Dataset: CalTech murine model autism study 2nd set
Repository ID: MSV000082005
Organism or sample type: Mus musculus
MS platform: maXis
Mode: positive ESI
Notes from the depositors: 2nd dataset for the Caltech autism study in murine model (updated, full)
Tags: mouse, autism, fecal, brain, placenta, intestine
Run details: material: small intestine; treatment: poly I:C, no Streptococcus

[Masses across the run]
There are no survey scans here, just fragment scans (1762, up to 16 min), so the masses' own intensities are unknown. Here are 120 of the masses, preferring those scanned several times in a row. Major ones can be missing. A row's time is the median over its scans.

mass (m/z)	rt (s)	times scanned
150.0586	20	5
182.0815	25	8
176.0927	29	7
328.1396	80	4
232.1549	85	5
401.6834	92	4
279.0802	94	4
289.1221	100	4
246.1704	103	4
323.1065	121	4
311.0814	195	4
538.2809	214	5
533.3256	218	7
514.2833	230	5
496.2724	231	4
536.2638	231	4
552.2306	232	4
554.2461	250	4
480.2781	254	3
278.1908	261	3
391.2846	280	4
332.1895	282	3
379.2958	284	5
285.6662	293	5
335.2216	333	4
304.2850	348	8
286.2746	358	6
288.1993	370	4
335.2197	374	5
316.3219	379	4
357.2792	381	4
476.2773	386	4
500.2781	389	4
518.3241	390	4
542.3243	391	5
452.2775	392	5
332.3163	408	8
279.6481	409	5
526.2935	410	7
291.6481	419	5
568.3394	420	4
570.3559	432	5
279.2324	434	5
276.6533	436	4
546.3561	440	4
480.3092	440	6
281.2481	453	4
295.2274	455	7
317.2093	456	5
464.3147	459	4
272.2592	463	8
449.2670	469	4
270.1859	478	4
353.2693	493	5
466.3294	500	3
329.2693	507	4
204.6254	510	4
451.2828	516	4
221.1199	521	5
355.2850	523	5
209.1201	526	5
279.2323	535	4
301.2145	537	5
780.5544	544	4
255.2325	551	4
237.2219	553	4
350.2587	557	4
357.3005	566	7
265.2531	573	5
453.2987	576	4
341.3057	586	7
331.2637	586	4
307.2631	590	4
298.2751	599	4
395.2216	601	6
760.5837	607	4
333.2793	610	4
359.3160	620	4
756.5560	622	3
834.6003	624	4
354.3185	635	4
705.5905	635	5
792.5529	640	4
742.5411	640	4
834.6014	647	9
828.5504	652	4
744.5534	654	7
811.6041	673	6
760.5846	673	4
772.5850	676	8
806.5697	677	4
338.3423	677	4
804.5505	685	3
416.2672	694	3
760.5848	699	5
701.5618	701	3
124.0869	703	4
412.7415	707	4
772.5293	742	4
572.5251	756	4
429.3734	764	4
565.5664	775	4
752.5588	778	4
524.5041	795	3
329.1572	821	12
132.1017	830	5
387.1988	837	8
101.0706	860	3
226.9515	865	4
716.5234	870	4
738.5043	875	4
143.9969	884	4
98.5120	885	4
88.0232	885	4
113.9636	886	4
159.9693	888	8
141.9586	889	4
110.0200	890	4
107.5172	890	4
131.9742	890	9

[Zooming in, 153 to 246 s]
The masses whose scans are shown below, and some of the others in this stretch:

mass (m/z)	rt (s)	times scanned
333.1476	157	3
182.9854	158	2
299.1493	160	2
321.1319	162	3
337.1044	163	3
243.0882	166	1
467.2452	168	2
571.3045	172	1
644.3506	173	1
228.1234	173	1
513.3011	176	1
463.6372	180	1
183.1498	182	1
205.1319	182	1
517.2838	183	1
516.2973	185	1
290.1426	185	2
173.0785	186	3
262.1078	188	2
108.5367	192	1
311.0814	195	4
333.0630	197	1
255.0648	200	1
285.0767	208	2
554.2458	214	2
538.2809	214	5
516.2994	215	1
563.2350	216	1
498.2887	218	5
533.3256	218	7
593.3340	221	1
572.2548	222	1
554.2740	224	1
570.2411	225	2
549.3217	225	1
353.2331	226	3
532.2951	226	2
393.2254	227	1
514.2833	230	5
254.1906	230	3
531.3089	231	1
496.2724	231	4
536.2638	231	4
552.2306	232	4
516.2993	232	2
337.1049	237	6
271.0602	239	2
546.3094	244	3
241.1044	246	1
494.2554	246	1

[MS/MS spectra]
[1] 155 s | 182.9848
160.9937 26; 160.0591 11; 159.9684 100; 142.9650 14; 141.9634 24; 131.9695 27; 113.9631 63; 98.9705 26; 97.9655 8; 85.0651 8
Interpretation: Reads as inorganic or metal-containing ion. Confidence 0.80.

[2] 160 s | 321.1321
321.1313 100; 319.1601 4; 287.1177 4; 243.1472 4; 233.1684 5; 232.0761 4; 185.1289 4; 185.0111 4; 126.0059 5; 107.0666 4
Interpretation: The ion is C15H22NaO6+. This ion alone may not settle the call.

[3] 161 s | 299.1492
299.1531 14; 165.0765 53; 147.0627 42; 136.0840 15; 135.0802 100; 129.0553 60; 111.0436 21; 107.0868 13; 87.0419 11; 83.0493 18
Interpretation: C15H23O6+; most likely C15H22O6 as [M+H]+. No structure assigned. Confidence 0.93.
Peak assignments:
- 83.0493 = C5H7O+
- 111.0436 = C6H7O2+ (loss of C9H16O4)
- 129.0553 = C6H9O3+ (loss of C9H14O3)
- 135.0802 = C9H11O+ (loss of C6H12O5)
- 165.0765 = C6H13O5+ (loss of C9H10O)
Candidates for C15H22O6 [M+H]+, with the chance of each:
- Cc1ccc(C2OCC(O)C(C(O)C(O)CO)O2)cc1C, p=0.08
- Cc1ccc(C2OC(CO)C(O)C(C(O)CO)O2)cc1C, p=0.08
- Cc1ccc(C2OCC(O)C(C(O)C(O)CO)O2)c(C)c1, p=0.06
- none of these, p=0.78

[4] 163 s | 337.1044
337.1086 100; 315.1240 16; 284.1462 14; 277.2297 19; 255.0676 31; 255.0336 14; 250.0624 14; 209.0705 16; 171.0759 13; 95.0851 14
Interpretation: Small ions: 171.0759 C7H11N2O3+, 95.0851 C7H11+.

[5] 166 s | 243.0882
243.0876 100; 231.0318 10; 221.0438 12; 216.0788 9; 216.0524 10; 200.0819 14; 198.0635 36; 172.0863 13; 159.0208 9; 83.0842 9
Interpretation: The ion is C12H11N4O2+.

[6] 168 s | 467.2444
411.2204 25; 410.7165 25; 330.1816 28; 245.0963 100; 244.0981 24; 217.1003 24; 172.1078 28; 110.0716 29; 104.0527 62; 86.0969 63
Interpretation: Small ions: 172.1078 C7H14N3O2+, 110.0716 C5H8N3+, 86.0969 C5H12N+. Commonly read as 110.0716 (histidine immonium), 86.0969 (leucine or isoleucine immonium), though other structures fit.

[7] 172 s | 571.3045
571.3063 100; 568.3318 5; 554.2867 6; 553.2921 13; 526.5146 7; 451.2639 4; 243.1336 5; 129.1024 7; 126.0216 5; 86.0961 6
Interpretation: Mass differences fit H2O to 553.2921. Small ions: 129.1024 C6H13N2O+, 86.0961 C5H12N+. Commonly read as 86.0961 (leucine or isoleucine immonium), though other structures fit.

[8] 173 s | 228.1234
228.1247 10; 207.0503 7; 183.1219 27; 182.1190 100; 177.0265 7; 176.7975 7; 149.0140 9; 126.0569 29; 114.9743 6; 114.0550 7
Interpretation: Tentative composition C11H18NO4+. A better scan would help confirm this.

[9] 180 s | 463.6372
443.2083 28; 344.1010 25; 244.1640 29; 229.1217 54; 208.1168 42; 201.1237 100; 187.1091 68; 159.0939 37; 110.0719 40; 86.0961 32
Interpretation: Small ions: 86.0961 C5H12N+. Commonly read as 86.0961 (leucine or isoleucine immonium), though other structures fit.

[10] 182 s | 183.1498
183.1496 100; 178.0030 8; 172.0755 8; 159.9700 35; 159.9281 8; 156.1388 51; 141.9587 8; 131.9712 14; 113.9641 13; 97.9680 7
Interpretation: C10H19N2O+; most likely C10H18N2O as [M+H]+. No structure assigned.

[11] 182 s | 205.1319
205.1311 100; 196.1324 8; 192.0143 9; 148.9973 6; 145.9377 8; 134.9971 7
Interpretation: Comes out with scan 10, and the two masses fit one molecule, C10H18N2O, as [M+H]+ there and [M+Na]+ here. That would make the ion C10H18N2NaO+.

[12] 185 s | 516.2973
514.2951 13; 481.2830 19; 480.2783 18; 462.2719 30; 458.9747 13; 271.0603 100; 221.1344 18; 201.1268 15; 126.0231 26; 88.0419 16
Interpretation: Unknown.

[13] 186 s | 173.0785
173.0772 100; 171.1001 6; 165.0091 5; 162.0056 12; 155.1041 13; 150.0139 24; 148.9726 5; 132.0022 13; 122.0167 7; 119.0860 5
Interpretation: Tentative composition C6H14NaO4+. This spectrum alone may not be enough to confirm it.

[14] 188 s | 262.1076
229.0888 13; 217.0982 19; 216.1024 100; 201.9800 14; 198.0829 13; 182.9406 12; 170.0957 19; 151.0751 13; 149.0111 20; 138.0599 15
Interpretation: The ion is C14H16NO4+. Confidence 0.95.
Peak assignments:
- 151.0751 = C9H11O2+ (loss of C5H5NO2)
- 170.0957 = C12H12N+ (loss of C2H4O4)
- 216.1024 = C13H14NO2+ (loss of CH2O2)

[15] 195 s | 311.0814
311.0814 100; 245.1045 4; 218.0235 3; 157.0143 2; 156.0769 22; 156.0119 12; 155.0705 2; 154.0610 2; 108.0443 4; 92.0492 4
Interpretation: [M+H]+ of C12H14N4O4S: Sulfadimethoxine, COc1cc(NS(=O)(=O)c2ccc(N)cc2)nc(OC)n1, or an isomer much like it. Confidence 1.00. Likely class: Benzene and substituted derivatives.
Peak assignments:
- 92.0492 = C6H6N+
- 108.0443 = C6H6NO+
- 154.0610 = C6H8N3O2+ (loss of C6H7NO2S)
- 155.0705 = C8H11O3+ (loss of C4H4N4OS)
- 156.0119 = C6H6NO2S+ (loss of C6H9N3O2)
- 156.0769 = C6H10N3O2+ (loss of C6H5NO2S)
- 218.0235 = C6H8N3O4S+ (loss of C6H7N)
- 311.0814 = C12H15N4O4S+ precursor
Candidates for C12H14N4O4S [M+H]+, with the chance of each:
- Sulfadimethoxine, COc1cc(NS(=O)(=O)c2ccc(N)cc2)nc(OC)n1, p=0.40
- sulphamoprine, COc1cc(OC)nc(NS(=O)(=O)c2ccc(N)cc2)n1, p=0.09
- Sulfadoxine, COc1ncnc(NS(=O)(=O)c2ccc(N)cc2)c1OC, p=0.05
- none of these, p=0.46

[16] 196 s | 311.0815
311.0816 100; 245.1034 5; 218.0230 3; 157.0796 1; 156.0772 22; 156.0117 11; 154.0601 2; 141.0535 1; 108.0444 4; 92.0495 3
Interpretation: [M+H]+ of C12H14N4O4S: Sulfadimethoxine, COc1cc(NS(=O)(=O)c2ccc(N)cc2)nc(OC)n1, or an isomer much like it. Confidence 1.00. Likely class: Benzene and substituted derivatives.
Peak assignments:
- 92.0495 = C6H6N+
- 108.0444 = C6H6NO+
- 156.0117 = C6H6NO2S+ (loss of C6H9N3O2)
- 156.0772 = C6H10N3O2+ (loss of C6H5NO2S)
- 218.0230 = C6H8N3O4S+ (loss of C6H7N)
- 245.1034 = C12H13N4O2+ (loss of H2O2S)
- 311.0816 = C12H15N4O4S+ precursor
Candidates for C12H14N4O4S [M+H]+, with the chance of each:
- Sulfadimethoxine, COc1cc(NS(=O)(=O)c2ccc(N)cc2)nc(OC)n1, p=0.40
- sulphamoprine, COc1cc(OC)nc(NS(=O)(=O)c2ccc(N)cc2)n1, p=0.09
- Sulfadoxine, COc1ncnc(NS(=O)(=O)c2ccc(N)cc2)c1OC, p=0.05
- none of these, p=0.46

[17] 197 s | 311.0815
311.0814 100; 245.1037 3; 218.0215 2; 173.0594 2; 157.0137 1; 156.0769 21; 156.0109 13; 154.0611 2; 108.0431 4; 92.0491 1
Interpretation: [M+H]+ of C12H14N4O4S: Sulfadimethoxine, COc1cc(NS(=O)(=O)c2ccc(N)cc2)nc(OC)n1, or an isomer much like it. Confidence 1.00. Likely class: Benzene and substituted derivatives.
Peak assignments:
- 92.0491 = C6H6N+
- 108.0431 = C4H4N4+•
- 154.0611 = C6H8N3O2+ (loss of C6H7NO2S)
- 156.0109 = C6H6NO2S+ (loss of C6H9N3O2)
- 156.0769 = C6H10N3O2+ (loss of C6H5NO2S)
- 245.1037 = C12H13N4O2+ (loss of H2O2S)
- 311.0814 = C12H15N4O4S+ precursor
Candidates for C12H14N4O4S [M+H]+, with the chance of each:
- Sulfadimethoxine, COc1cc(NS(=O)(=O)c2ccc(N)cc2)nc(OC)n1, p=0.40
- sulphamoprine, COc1cc(OC)nc(NS(=O)(=O)c2ccc(N)cc2)n1, p=0.09
- Sulfadoxine, COc1ncnc(NS(=O)(=O)c2ccc(N)cc2)c1OC, p=0.05
- none of these, p=0.46

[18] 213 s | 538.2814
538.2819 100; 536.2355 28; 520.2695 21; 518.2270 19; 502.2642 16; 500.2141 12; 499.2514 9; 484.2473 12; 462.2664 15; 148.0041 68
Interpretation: C26H45NNaO7S+; most likely C26H45NO7S as [M+Na]+. No structure assigned. Confidence 0.98. Likely class: Steroids and steroid derivatives.
Peak assignments:
- 148.0041 = C2H7NNaO3S+
- 520.2695 = C26H43NNaO6S+ (loss of H2O)
- 538.2819 = C26H45NNaO7S+ precursor

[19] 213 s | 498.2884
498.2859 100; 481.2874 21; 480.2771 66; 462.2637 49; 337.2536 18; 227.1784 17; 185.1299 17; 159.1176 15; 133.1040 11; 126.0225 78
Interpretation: Comes out with scan 18, and together they fit one molecule, C26H45NO7S, as [M+Na]+ there and [M+H-H2O]+ here. So this ion is probably C26H44NO6S+.
Peak assignments:
- 126.0225 = C2H8NO3S+
- 133.1040 = C7H17S+
- 159.1176 = C12H15+
- 337.2536 = C24H33O+
- 480.2771 = C26H42NO5S+ (loss of H2O)
- 481.2874 = C26H43NO5S+•
- 498.2859 = C26H44NO6S+ precursor

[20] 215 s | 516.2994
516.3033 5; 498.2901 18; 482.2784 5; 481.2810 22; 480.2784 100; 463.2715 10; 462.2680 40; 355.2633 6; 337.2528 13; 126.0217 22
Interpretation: Appears at about the same time as scan 18, and the two masses fit one molecule, C26H45NO7S, as [M+Na]+ there and [M+H]+ here. taurohyocholic acid, C26H45NO7S, [M+H]+, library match (level 2). SMILES CC(CCC(=O)NCCS(=O)(=O)O)C1CCC2C3C(O)C(O)C4CC(O)CCC4(C)C3CCC12C The isomer Taurocholic acid (CC(CCC(=O)NCCS(=O)(=O)O)C1CCC2C3C(O)CC4CC(O)CCC4(C)C3CC(O)C12C) fits about as well. Class: Lipids and lipid-like molecules > Steroids and steroid derivatives.
Peak assignments:
- 126.0217 = C2H8NO3S+
- 337.2528 = C24H33O+
- 355.2633 = C24H35O2+
- 462.2680 = C26H40NO4S+ (loss of 3 H2O)
- 480.2784 = C26H42NO5S+ (loss of 2 H2O)
- 498.2901 = C26H44NO6S+ (loss of H2O)
- 516.3033 = C26H46NO7S+ precursor

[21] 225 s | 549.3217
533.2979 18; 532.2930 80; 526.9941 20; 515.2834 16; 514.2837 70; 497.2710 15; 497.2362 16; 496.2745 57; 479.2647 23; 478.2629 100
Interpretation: Tentative composition C26H49N2O8S+. This ion alone may not settle the call. Confidence 0.74.
Peak assignments:
- 478.2629 = C26H40NO5S+
- 496.2745 = C26H42NO6S+ (loss of 2 H2O + NH3)
- 514.2837 = C26H44NO7S+ (loss of H2O + NH3)
- 532.2930 = C26H46NO8S+ (loss of NH3)

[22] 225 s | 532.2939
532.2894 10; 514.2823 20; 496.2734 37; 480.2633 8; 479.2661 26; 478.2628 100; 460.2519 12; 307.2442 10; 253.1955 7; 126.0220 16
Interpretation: The ion is C26H46NO8S+. Confidence 0.99. Likely class: Steroids and steroid derivatives.
Peak assignments:
- 126.0220 = C2H8NO3S+
- 253.1955 = C19H25+
- 460.2519 = C26H38NO4S+
- 478.2628 = C26H40NO5S+ (loss of 3 H2O)
- 480.2633 = C22H42NO8S+ (loss of C4H4)
- 496.2734 = C26H42NO6S+ (loss of 2 H2O)
- 514.2823 = C26H44NO7S+ (loss of H2O)
- 532.2894 = C26H46NO8S+ precursor

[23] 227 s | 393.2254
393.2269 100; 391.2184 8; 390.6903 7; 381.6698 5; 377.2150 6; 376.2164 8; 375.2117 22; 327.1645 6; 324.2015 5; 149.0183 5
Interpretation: Tentative composition C20H34NaO6+.

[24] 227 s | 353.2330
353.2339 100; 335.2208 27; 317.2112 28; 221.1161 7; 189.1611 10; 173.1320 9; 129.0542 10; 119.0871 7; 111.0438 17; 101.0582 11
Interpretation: The ion is C20H33O5+.

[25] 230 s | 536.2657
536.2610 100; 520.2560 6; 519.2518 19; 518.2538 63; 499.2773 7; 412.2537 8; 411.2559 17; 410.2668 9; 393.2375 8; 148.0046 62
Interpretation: Mass differences fit H2O to 518.2538.

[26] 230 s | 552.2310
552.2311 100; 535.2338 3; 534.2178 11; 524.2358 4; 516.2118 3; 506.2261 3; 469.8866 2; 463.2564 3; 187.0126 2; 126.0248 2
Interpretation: Mass differences fit CO to 524.2358, CH2O2 to 506.2261.

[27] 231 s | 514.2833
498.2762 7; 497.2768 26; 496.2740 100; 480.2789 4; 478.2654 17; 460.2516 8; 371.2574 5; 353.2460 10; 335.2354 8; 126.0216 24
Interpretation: C26H44NO7S+; most likely C26H43NO7S as [M+H]+. No structure assigned. Confidence 0.86. Likely class: Steroids and steroid derivatives.
Peak assignments:
- 126.0216 = C2H8NO3S+
- 371.2574 = C24H35O3+
- 460.2516 = C26H38NO4S+ (loss of 3 H2O)
- 496.2740 = C26H42NO6S+ (loss of H2O)
Candidates for C26H43NO7S [M+H]+, with the chance of each:
- CC(CCC(=O)NCCS(=O)(=O)O)C1CCC2C3C(=O)C(O)C4CC(O)CCC4(C)C3CCC12C (in silico), p=0.11
- 7-oxo-taurodeoxycholate, CC(CCC(=O)NCCS(=O)(=O)O)C1CCC2C3C(=O)CC4CC(O)CCC4(C)C3CC(O)C12C, p=0.09
- none of these, p=0.80

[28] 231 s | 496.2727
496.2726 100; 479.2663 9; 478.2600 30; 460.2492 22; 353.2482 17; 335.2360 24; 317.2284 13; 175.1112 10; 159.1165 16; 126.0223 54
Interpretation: Appears at about the same time as scan 27, and together they fit one molecule, C26H43NO7S, as [M+H]+ there and [M+H-H2O]+ here. The ion is then C26H42NO6S+.
Peak assignments:
- 126.0223 = C2H8NO3S+
- 159.1165 = C12H15+
- 175.1112 = C12H15O+
- 335.2360 = C24H31O+
- 353.2482 = C24H33O2+
- 496.2726 = C26H42NO6S+ precursor
Candidates for C26H41NO6S [M+H]+, with the chance of each:
- CC(CCC(=O)NCCS(=O)(=O)O)C1CCC2C3CCC4CC(=O)CCC4(C)C3=CC(O)C12C (in silico), p=0.10
- CC(CCC(=O)NCCS(=O)(=O)O)C1CCC2C3C(=O)C=C4CC(O)CCC4(C)C3CCC12C (in silico), p=0.04
- CC(CCC(=O)NCCS(=O)(=O)O)C1CCC2C3=C(C(=O)CC21C)C1(C)CCC(O)CC1CC3 (in silico), p=0.04
- none of these, p=0.82

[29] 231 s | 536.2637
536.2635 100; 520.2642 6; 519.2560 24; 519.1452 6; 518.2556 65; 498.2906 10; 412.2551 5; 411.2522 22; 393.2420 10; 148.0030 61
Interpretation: Comes out with scan 27, and together they fit one molecule, C26H43NO7S, as [M+H]+ there and [M+Na]+ here. [M+Na]+ of C26H43NO7S; a weak lead is CC(CCC(=O)NCCS(=O)(=O)O)C1CCC2C3C(O)CC4CC(O)CCC4(C)C3CC(=O)C12C or something close to it. Confidence 0.60. Likely class: Steroids and steroid derivatives.
Peak assignments:
- 393.2420 = C21H38NaO3S+ (loss of C5H5NO4)
- 411.2522 = C24H36NaO4+ (loss of C2H7NO3S)
- 518.2556 = C26H41NNaO6S+ (loss of H2O)
- 536.2635 = C26H43NNaO7S+ precursor

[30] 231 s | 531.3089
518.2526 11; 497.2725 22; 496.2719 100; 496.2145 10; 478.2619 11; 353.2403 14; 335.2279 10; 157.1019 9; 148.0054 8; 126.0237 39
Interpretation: Appears at about the same time as scan 29, and the two masses fit one molecule, C26H43NO7S, as [M+Na]+ there and [M+NH4]+ here. The ion is then C26H47N2O7S+.
Peak assignments:
- 148.0054 = C4H6NO3S+
- 157.1019 = C12H13+
- 478.2619 = C26H40NO5S+ (loss of 2 H2O + NH3)
- 496.2719 = C26H42NO6S+ (loss of H2O + NH3)

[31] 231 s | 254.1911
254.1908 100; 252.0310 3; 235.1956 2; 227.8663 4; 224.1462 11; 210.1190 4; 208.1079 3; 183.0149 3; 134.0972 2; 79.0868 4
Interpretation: Tentative composition C18H24N+. A better scan would help confirm this.

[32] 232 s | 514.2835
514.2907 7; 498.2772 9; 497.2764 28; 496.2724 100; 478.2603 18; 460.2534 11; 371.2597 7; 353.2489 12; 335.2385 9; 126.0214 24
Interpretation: Comes out with scan 29, and together they fit one molecule, C26H43NO7S, as [M+Na]+ there and [M+H]+ here. The ion is then C26H44NO7S+.
Peak assignments:
- 126.0214 = C2H8NO3S+
- 353.2489 = C24H33O2+
- 460.2534 = C26H38NO4S+ (loss of 3 H2O)
- 496.2724 = C26H42NO6S+ (loss of H2O)
Candidates for C26H43NO7S [M+H]+, with the chance of each:
- CC(CCC(=O)NCCS(=O)(=O)O)C1CCC2C3C(=O)C(O)C4CC(O)CCC4(C)C3CCC12C (in silico), p=0.11
- 7-oxo-taurodeoxycholate, CC(CCC(=O)NCCS(=O)(=O)O)C1CCC2C3C(=O)CC4CC(O)CCC4(C)C3CC(O)C12C, p=0.09
- none of these, p=0.80

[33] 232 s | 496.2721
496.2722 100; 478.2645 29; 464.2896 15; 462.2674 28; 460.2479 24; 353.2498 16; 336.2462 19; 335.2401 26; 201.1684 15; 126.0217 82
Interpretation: Appears at about the same time as scan 27, and together they fit one molecule, C26H43NO7S, as [M+H]+ there and [M+H-H2O]+ here. So this ion is probably C26H42NO6S+.

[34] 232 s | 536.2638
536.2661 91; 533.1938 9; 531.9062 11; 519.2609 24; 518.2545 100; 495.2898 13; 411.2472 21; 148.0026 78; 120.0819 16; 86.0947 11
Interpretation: Comes out with scan 27, and the two masses fit one molecule, C26H43NO7S, as [M+H]+ there and [M+Na]+ here. The ion is then C26H43NNaO7S+.
Peak assignments:
- 518.2545 = C26H41NNaO6S+ (loss of H2O)
- 519.2609 = C26H42NNaO6S+•
- 536.2661 = C26H43NNaO7S+ precursor

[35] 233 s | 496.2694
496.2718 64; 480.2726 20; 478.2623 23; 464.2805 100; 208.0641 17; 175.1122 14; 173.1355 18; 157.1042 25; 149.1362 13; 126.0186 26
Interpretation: Elutes with scan 27, and together they fit one molecule, C26H43NO7S, as [M+H]+ there and [M+H-H2O]+ here. Going by this scan only: Tentative composition C29H38NO6+.

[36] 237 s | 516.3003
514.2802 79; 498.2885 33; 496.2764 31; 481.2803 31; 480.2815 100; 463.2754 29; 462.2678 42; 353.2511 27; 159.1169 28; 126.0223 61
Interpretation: The ion is C26H46NO7S+.

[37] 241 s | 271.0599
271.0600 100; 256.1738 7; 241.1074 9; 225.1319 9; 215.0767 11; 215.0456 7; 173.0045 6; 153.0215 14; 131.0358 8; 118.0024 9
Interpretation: The ion is C15H11O5+. A better scan would help confirm this.

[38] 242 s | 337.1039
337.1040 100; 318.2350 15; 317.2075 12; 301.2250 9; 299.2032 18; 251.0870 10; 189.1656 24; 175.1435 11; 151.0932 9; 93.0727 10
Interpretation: Not annotated.

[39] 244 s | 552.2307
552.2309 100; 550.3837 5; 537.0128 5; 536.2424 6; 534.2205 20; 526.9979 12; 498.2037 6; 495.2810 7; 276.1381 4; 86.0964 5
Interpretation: Mass differences fit H2O to 534.2205. Small ions: 86.0964 C5H12N+. Commonly read as 86.0964 (leucine or isoleucine immonium), though other structures fit.

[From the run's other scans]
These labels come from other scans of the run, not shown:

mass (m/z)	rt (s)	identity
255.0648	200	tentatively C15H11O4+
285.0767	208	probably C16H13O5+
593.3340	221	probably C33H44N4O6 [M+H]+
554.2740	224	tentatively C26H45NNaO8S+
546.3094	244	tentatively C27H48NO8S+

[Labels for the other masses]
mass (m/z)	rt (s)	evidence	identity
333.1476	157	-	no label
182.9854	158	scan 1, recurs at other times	probably an inorganic or metal-containing ion (perhaps background, or a peak's tail)
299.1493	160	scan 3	probably C15H22O6 [M+H]+
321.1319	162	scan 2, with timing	probably [M+Na]+ of the molecule that gives 299.1493 (C15H22O6)
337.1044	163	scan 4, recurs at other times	no label (perhaps background, or a peak's tail)
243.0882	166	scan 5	probably C12H11N4O2+
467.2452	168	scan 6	no label
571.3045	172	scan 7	no label
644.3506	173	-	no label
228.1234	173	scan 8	tentatively C11H18NO4+
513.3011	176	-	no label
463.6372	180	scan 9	no label
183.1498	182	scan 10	probably C10H18N2O [M+H]+
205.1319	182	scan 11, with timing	probably [M+Na]+ of the molecule that gives 183.1498 (C10H18N2O)
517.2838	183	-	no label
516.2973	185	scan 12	no label
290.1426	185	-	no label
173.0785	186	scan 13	tentatively C6H14NaO4+
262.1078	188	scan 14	C14H16NO4+
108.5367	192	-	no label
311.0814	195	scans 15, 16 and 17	Sulfadimethoxine or an isomer, C12H14N4O4S [M+H]+, often an added standard
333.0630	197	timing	probably [M+Na]+ of the molecule that gives 311.0814 (Sulfadimethoxine or an isomer), often an added standard
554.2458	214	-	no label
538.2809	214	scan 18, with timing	probably [M+Na]+ of the molecule that gives 516.2994 (putatively taurohyocholic acid or an isomer)
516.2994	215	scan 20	putatively taurohyocholic acid or an isomer, C26H45NO7S [M+H]+
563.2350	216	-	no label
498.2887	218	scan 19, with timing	probably [M+H-H2O]+ of the molecule that gives 516.2994 (putatively taurohyocholic acid or an isomer)
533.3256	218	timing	probably [M+NH4]+ of the molecule that gives 516.2994 (putatively taurohyocholic acid or an isomer)
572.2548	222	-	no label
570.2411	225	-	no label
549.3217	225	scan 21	tentatively C26H49N2O8S+
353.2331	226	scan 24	probably C20H33O5+
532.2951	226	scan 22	C26H46NO8S+
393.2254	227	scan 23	tentatively C20H34NaO6+
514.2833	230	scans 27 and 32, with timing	probably [M+H]+ of the molecule that gives 536.2638 (C26H43NO7S)
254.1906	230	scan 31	tentatively C18H24N+
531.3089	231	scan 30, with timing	probably [M+NH4]+ of the molecule that gives 536.2638 (C26H43NO7S)
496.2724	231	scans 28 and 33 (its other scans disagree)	probably C26H41NO6S [M+H]+
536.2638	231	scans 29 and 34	tentatively CC(CCC(=O)NCCS(=O)(=O)O)C1CCC2C3C(O)CC4CC(O)CCC4(C)C3CC(=O)C12C or an isomer, C26H43NO7S [M+Na]+
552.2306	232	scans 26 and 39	no label
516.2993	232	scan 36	probably C26H46NO7S+
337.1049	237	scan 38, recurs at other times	no label (perhaps background, or a peak's tail)
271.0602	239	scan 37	probably C15H11O5+
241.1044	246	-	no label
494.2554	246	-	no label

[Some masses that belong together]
- At 160 s, 2 masses probably come from one molecule, C15H22O6: 299.1493 [M+H]+ and 321.1319 [M+Na]+.
- At 182 s, 2 masses probably come from one molecule, C10H18N2O: 183.1498 [M+H]+ and 205.1319 [M+Na]+.
- At 195 s, 2 masses probably come from one molecule, Sulfadimethoxine or an isomer (C12H14N4O4S), often an added standard: 311.0814 [M+H]+ and 333.0630 [M+Na]+.
- At 215 s, 4 masses probably come from one molecule, putatively taurohyocholic acid or an isomer (C26H45NO7S): 516.2994 [M+H]+, 538.2809 [M+Na]+, 533.3256 [M+NH4]+ and 498.2887 [M+H-H2O]+.
- At 231 s, 3 masses probably come from one molecule, tentatively CC(CCC(=O)NCCS(=O)(=O)O)C1CCC2C3C(O)CC4CC(O)CCC4(C)C3CC(=O)C12C or an isomer (C26H43NO7S): 536.2638 [M+Na]+, 514.2833 [M+H]+ and 531.3089 [M+NH4]+.